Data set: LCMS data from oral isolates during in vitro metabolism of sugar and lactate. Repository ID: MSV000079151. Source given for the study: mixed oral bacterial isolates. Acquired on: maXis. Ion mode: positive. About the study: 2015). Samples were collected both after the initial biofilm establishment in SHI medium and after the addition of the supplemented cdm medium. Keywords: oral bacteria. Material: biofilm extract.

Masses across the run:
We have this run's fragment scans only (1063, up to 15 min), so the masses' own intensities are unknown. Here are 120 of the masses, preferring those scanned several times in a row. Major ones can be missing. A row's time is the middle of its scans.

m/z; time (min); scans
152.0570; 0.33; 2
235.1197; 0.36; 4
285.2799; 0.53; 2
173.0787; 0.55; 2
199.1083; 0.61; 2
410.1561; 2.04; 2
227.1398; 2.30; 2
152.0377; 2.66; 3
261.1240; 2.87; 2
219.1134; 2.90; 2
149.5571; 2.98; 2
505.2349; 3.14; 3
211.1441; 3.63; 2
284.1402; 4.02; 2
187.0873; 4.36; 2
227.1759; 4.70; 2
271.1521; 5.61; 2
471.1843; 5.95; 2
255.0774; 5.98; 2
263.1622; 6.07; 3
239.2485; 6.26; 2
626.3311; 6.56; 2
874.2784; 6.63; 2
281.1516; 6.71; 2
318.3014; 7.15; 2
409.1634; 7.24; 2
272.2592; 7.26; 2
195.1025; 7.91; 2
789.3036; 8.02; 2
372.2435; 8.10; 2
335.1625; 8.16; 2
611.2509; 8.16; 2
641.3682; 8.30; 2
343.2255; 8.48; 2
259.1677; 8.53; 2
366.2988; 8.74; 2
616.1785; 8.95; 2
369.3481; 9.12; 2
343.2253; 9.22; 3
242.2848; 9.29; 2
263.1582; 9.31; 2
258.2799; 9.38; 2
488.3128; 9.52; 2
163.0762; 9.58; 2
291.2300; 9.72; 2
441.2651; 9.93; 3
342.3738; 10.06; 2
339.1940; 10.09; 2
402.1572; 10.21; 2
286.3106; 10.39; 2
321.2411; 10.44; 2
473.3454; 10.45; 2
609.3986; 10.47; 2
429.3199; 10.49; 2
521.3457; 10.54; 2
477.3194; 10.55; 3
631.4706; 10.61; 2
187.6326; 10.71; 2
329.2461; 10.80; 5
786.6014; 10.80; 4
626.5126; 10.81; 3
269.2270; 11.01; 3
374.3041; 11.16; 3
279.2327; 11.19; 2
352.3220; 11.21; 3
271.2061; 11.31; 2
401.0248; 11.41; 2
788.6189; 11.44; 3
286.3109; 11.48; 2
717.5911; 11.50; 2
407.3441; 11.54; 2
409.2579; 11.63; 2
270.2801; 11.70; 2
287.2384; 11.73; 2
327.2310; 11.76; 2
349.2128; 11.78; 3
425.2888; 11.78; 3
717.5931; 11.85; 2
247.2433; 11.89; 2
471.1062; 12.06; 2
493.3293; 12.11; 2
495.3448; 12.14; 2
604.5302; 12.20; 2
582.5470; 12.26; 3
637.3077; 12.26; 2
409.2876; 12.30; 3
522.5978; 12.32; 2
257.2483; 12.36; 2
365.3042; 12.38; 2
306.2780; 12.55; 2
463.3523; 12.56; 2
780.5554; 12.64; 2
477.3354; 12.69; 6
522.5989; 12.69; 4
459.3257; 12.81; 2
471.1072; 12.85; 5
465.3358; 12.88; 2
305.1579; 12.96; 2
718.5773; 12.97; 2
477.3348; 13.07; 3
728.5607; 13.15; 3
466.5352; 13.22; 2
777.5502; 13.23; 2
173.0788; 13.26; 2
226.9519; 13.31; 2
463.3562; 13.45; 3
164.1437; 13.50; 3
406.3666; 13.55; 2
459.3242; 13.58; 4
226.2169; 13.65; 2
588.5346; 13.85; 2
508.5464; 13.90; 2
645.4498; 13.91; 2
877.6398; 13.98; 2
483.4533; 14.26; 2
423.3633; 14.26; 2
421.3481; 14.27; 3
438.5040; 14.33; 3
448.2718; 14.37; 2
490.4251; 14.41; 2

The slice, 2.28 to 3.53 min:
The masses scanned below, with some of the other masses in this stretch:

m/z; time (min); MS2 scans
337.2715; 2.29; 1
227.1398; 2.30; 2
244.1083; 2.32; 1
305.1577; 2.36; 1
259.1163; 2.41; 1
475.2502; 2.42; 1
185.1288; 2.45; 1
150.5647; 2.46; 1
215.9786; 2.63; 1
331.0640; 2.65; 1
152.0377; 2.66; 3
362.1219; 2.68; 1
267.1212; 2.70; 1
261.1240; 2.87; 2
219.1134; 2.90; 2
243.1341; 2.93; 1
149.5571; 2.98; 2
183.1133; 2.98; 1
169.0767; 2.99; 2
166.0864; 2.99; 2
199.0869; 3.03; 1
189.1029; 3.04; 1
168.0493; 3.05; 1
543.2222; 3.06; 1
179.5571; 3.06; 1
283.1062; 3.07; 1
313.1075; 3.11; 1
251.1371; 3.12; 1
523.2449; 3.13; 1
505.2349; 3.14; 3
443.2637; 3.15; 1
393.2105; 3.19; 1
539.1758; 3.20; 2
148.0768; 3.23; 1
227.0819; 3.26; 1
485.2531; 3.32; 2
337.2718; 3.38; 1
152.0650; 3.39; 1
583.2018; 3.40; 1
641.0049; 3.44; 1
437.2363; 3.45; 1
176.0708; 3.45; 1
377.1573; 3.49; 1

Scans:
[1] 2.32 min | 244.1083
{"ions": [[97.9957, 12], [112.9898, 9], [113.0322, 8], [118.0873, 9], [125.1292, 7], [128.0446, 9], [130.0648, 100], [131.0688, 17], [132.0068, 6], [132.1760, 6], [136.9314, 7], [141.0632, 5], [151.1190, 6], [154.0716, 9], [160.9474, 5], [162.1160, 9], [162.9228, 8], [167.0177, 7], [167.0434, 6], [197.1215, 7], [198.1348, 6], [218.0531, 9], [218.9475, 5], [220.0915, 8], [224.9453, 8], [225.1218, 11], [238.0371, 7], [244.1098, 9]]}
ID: Tentative composition C13H14N3O2+. A better scan would help confirm this. Confidence 0.73.
Peak formulas, by exact mass:
- 244.1098 precursor
- 130.0648 C9H8N+ loss of C4H6N2O2
- 128.0446 C4H6N3O2+ loss of C9H8

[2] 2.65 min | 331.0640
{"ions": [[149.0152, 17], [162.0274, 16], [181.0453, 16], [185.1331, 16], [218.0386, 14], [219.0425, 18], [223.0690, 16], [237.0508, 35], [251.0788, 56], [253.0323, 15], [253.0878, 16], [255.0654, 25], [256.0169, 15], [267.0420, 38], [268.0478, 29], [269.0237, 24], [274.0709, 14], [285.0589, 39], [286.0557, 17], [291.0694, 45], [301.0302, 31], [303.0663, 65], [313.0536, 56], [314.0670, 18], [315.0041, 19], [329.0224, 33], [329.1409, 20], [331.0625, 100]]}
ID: Tentative composition C17H13ClFN2O2+. A better scan would help confirm this. Confidence 0.70.
Peak formulas, by exact mass:
- 331.0625 precursor
- 313.0536 C17H11ClFN2O+ loss of H2O
- 303.0663 C16H13ClFN2O+ loss of CO
- 285.0589 C16H11ClFN2+ loss of CH2O2
- 256.0169 C14H7ClNO2+ loss of C3H6FN
- 255.0654 C15H12ClN2+ loss of C2HFO2
- 251.0788 C15H11N2O2+ loss of C2H2ClF
- 181.0453 C13H6F+ loss of C4H7ClN2O2

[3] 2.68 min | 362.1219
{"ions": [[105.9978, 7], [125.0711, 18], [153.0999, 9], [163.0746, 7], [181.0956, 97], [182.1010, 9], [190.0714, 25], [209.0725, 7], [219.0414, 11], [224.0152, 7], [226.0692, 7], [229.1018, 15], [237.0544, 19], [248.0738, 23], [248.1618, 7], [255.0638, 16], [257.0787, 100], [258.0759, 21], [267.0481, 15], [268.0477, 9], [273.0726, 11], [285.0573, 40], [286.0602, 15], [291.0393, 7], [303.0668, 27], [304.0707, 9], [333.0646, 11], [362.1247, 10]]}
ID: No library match. No formula scored well.

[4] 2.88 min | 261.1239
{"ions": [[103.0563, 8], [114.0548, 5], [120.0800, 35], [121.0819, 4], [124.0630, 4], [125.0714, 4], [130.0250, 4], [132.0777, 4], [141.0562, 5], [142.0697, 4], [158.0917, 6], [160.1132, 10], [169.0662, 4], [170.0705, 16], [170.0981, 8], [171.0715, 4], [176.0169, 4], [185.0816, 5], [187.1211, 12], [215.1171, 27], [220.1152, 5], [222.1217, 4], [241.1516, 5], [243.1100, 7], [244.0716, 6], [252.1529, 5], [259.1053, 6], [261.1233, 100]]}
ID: Tentative composition C14H17N2O3+. Confidence 0.80.
Peak formulas, by exact mass:
- 261.1233 precursor
- 243.1100 C14H15N2O2+ loss of H2O
- 215.1171 C13H15N2O+ loss of CH2O2
- 187.1211 C12H15N2+ loss of C2H2O3
- 170.0981 C12H12N+ loss of C2H5NO3
- 169.0662 C12H9O+ loss of C2H8N2O2
- 160.1132 C11H14N+ loss of C3H3NO3
- 125.0714 C6H9N2O+ loss of C8H8O2
- 120.0800 C8H10N+ loss of C6H7NO3
- 114.0548 C5H8NO2+ loss of C9H9NO
Structure candidates for C14H16N2O3 [M+H]+, most likely first:
- 0.10 cyclo(Phe-4-Hyp), O=C1C(Cc2ccccc2)N=C(O)C2CC(O)CN12
- 0.06 cyclo(-L-Phe-D-6-Hyp), O=C1C(Cc2ccccc2)N=C(O)C2(O)CCCN12
- 0.84 not listed

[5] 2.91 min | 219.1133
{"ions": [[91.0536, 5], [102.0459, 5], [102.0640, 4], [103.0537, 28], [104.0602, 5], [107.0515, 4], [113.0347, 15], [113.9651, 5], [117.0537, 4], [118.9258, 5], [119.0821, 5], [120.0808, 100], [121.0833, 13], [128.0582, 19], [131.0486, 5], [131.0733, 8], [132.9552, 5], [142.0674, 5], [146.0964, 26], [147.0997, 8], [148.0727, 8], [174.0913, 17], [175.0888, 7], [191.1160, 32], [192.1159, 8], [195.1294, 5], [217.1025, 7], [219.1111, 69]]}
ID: C12H15N2O2+; most likely C12H14N2O2 as [M+H]+. No structure assigned. Confidence 0.94. Likely class: Carboxylic acids and derivatives.
Peak formulas, by exact mass:
- 219.1111 precursor
- 191.1160 C11H15N2O+ loss of CO
- 174.0913 C11H12NO+ loss of CH3NO
- 146.0964 C10H12N+ loss of C2H3NO2
- 131.0486 C9H7O+ loss of C3H8N2O
- 120.0808 C8H10N+ loss of C4H5NO2
- 119.0821 C4H11N2O2+ loss of C8H4
- 113.0347 C4H5N2O2+ loss of C8H10
- 103.0537 C8H7+ loss of C4H8N2O2
- 91.0536 C7H7+ loss of C5H8N2O2
Structure candidates for C12H14N2O2 [M+H]+, most likely first:
- 0.52 Cyclo(L-Phe-Ala), CC1NC(=O)C(Cc2ccccc2)NC1=O
- 0.48 not listed

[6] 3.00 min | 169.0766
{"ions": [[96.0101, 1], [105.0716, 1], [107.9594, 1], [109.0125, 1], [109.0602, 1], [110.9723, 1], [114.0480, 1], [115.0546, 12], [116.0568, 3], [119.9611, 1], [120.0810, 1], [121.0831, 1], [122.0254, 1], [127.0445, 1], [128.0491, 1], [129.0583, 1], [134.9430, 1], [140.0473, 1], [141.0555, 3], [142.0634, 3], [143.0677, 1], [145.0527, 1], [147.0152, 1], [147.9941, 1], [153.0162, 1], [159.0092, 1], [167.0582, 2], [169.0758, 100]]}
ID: C11H9N2+; most likely C11H8N2 as [M+H]+. No structure assigned. Confidence 0.99. Likely class: Indoles and derivatives.
Peak formulas, by exact mass:
- 169.0758 precursor
- 142.0634 C10H8N+ loss of HCN
- 140.0473 C10H6N+ loss of CH3N
- 128.0491 C9H6N+ loss of C2H3N
- 115.0546 C9H7+ loss of C2H2N2
Structure candidates for C11H8N2 [M+H]+, most likely first:
- 0.11 Norharman, c1ccc2c(c1)[nH]c1cnccc12
- 0.11 Carboline, c1ccc2c(c1)[nH]c1ncccc12
- 0.08 1H-pyrrolo[3,2-g]isoquinoline, c1cc2cc3cc[nH]c3cc2cn1
- 0.70 not listed

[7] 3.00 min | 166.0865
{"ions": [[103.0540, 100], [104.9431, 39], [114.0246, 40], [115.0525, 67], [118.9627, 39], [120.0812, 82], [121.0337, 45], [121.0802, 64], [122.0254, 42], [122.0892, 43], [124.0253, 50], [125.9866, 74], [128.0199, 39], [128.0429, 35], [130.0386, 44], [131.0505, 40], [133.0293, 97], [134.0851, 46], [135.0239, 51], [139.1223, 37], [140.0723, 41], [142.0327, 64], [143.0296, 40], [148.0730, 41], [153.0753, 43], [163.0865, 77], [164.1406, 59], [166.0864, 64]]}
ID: Tentative composition C9H12NO2+. Much of the strong signal is not assigned to this ion.

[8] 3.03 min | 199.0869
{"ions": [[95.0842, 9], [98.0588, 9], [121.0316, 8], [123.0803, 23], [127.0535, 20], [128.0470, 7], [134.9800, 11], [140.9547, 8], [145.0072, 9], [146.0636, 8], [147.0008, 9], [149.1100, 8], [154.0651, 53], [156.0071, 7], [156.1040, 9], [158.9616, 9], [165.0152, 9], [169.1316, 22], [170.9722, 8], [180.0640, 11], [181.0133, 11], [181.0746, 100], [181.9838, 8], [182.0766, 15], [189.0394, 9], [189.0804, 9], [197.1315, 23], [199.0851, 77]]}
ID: C12H11N2O+; most likely C12H10N2O as [M+H]+. No structure assigned. Confidence 0.82.
Peak formulas, by exact mass:
- 199.0851 precursor
- 181.0746 C12H9N2+ loss of H2O
- 154.0651 C11H8N+ loss of CH3NO
- 127.0535 C10H7+ loss of C2H4N2O

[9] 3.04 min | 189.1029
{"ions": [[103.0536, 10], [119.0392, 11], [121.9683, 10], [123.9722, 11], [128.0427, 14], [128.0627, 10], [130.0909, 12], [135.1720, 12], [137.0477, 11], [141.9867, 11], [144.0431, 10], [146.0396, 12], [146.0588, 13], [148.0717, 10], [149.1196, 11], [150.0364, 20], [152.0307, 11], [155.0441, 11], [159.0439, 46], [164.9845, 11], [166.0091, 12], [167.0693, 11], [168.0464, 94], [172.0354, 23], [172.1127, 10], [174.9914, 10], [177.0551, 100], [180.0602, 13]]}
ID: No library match. No formula scored well. Precursor loses C2H7N to 144.0431.

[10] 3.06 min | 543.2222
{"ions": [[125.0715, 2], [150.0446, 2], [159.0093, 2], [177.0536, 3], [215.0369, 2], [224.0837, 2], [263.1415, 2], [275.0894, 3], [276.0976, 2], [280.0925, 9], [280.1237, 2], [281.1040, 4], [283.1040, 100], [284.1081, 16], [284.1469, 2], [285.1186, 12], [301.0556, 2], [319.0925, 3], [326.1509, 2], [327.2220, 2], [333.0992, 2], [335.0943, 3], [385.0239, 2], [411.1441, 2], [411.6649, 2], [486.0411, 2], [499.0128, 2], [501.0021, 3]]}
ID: Composition C28H32N4NaO6+; not identified further. Confidence 0.98.

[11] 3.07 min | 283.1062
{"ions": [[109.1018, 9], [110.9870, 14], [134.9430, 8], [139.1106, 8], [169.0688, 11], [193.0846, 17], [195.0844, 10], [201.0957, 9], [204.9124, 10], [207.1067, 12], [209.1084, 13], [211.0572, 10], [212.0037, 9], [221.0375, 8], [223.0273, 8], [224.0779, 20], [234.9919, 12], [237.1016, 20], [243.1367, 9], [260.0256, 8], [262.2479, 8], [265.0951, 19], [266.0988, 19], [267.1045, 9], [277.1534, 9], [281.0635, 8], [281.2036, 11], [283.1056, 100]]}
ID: Tentative composition C16H15N2O3+. A better scan would help confirm this.

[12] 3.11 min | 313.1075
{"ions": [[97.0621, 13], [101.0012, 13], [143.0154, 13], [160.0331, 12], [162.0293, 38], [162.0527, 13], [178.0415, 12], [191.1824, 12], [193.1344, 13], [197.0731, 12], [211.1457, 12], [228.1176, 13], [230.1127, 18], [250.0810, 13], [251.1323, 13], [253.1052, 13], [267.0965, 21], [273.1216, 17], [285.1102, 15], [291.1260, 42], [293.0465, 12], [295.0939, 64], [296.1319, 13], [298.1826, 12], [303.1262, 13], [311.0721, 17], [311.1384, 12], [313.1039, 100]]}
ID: Tentative composition C18H17O5+. Much of the strong signal is not assigned to this ion.

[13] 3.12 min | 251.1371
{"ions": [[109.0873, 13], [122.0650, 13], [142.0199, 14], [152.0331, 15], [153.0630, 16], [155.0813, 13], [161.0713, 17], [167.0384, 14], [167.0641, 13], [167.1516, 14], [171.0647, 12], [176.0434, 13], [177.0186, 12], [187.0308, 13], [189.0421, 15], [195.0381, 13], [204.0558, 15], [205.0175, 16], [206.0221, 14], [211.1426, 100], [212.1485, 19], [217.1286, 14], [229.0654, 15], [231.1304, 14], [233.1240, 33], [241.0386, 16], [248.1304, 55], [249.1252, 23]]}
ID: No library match. No formula scored well. Precursor loses H2O to 233.1240, HF to 231.1304.

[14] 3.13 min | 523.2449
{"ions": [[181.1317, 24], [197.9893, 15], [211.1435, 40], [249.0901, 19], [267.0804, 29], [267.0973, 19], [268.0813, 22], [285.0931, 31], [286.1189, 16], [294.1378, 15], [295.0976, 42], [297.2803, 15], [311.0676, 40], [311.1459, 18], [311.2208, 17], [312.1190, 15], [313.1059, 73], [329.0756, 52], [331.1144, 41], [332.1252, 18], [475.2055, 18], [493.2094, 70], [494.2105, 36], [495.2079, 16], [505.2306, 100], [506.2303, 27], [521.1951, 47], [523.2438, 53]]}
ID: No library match. Ranked ion formulas (unconfirmed): C29H35N2O7+, score 0.30; C27H36N2NaO7+, score 0.14. Precursor loses H2O to 505.2306, C2H4 to 495.2079.

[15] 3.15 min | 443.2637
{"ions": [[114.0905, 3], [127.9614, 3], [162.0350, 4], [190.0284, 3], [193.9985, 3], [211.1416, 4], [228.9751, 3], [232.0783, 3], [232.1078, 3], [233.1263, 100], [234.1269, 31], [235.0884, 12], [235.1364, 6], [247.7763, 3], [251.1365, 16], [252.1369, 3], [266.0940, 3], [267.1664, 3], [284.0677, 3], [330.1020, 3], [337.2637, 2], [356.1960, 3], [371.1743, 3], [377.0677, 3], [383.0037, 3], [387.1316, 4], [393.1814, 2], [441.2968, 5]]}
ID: Composition C22H36N4NaO4+; not identified further. A better scan would help confirm this. Confidence 0.94.
Peak formulas, by exact mass:
- 235.0884 C15H11N2O+

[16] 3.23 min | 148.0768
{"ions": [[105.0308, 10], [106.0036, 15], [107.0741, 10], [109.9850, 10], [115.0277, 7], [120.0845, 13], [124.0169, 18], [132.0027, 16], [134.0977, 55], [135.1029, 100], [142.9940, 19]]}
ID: Tentative composition C9H10NO+. This ion alone may not settle the call. Much of the strong signal is not assigned to this ion.

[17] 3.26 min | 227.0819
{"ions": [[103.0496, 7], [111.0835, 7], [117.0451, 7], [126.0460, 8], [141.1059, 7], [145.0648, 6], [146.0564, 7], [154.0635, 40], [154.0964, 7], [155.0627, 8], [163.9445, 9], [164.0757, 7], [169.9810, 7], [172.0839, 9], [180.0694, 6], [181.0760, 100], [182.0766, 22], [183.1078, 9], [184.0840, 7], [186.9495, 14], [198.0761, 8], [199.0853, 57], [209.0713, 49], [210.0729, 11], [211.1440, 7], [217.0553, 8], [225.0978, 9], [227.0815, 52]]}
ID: C13H11N2O2+; most likely C13H10N2O2 as [M+H]+. No structure assigned. Confidence 0.81.
Peak formulas, by exact mass:
- 227.0815 precursor
- 209.0713 C13H9N2O+ loss of H2O
- 199.0853 C12H11N2O+ loss of CO
- 181.0760 C12H9N2+ loss of CH2O2
- 154.0635 C11H8N+ loss of C2H3NO2
- 145.0648 C10H9O+ loss of C3H2N2O
- 117.0451 C7H5N2+ loss of C6H6O2

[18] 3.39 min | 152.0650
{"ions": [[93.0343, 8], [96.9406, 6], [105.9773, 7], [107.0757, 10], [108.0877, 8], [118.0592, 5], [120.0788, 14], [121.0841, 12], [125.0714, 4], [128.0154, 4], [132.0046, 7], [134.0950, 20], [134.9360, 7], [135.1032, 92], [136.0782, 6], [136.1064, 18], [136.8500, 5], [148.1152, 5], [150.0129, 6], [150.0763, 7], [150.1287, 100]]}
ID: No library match. No formula scored well.

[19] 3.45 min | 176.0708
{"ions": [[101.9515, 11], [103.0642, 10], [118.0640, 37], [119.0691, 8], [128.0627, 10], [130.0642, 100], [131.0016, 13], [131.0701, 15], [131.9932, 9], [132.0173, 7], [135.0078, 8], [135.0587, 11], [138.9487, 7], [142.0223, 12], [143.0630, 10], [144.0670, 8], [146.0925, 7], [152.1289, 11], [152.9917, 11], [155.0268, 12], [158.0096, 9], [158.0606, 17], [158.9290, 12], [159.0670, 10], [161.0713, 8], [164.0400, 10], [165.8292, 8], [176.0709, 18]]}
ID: C10H10NO2+; most likely C10H9NO2 as [M+H]+. No structure assigned. Confidence 0.98.
Peak formulas, by exact mass:
- 176.0709 precursor
- 158.0606 C10H8NO+ loss of H2O
- 130.0642 C9H8N+ loss of CH2O2
- 118.0640 C8H8N+ loss of C2H2O2

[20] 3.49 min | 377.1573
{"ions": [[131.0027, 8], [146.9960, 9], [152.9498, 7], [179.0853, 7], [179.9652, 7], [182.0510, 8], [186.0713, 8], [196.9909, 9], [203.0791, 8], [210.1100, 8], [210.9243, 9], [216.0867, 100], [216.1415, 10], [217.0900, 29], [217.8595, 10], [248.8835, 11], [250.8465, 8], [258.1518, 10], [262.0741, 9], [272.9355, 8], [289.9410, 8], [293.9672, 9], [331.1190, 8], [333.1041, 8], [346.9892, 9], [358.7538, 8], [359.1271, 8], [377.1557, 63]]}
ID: Tentatively COC(=O)NC(CCc1c(C)nc2n(C)c3nc[nH]c3c(=O)n12)C(=O)OC (C16H20N6O5, [M+H]+). A better scan would help confirm this. Confidence 0.62.
Peak formulas, by exact mass:
- 377.1557 precursor
- 262.0741 C14H8N5O+
Structure candidates for C16H20N6O5 [M+H]+, most likely first:
- 0.62 COC(=O)NC(CCc1c(C)nc2n(C)c3nc[nH]c3c(=O)n12)C(=O)OC
- 0.38 not listed

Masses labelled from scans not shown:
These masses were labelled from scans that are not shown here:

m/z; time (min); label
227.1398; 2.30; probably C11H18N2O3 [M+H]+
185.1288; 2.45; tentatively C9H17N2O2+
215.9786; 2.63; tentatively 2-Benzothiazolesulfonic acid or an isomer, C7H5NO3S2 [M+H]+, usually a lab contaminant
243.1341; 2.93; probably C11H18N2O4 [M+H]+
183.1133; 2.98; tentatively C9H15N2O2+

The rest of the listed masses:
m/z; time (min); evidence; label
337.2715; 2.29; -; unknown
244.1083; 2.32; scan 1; tentatively C13H14N3O2+
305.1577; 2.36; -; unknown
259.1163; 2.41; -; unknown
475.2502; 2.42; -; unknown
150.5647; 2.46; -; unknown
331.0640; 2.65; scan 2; tentatively C17H13ClFN2O2+
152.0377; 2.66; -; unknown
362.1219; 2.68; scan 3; unknown
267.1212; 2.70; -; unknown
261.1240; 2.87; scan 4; tentatively C14H17N2O3+
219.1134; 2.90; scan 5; probably C12H14N2O2 [M+H]+
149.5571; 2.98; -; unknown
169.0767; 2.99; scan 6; probably C11H8N2 [M+H]+
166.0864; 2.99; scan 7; tentatively C9H12NO2+ (the spectrum may be mixed)
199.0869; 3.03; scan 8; probably C12H10N2O [M+H]+
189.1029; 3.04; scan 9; unknown
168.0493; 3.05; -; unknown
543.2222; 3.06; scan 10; C28H32N4NaO6+
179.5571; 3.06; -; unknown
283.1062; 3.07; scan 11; tentatively C16H15N2O3+
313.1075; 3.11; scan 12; tentatively C18H17O5+ (the spectrum may be mixed)
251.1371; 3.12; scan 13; unknown
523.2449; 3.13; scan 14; unknown
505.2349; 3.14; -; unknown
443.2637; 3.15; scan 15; probably C22H36N4NaO4+
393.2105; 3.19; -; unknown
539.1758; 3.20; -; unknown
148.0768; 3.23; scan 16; tentatively C9H10NO+ (the spectrum may be mixed)
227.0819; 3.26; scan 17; probably C13H10N2O2 [M+H]+
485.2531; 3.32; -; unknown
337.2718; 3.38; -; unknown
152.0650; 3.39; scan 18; unknown
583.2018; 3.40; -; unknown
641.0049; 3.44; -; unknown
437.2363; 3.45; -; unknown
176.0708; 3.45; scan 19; probably C10H9NO2 [M+H]+
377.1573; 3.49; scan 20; tentatively COC(=O)NC(CCc1c(C)nc2n(C)c3nc[nH]c3c(=O)n12)C(=O)OC, C16H20N6O5 [M+H]+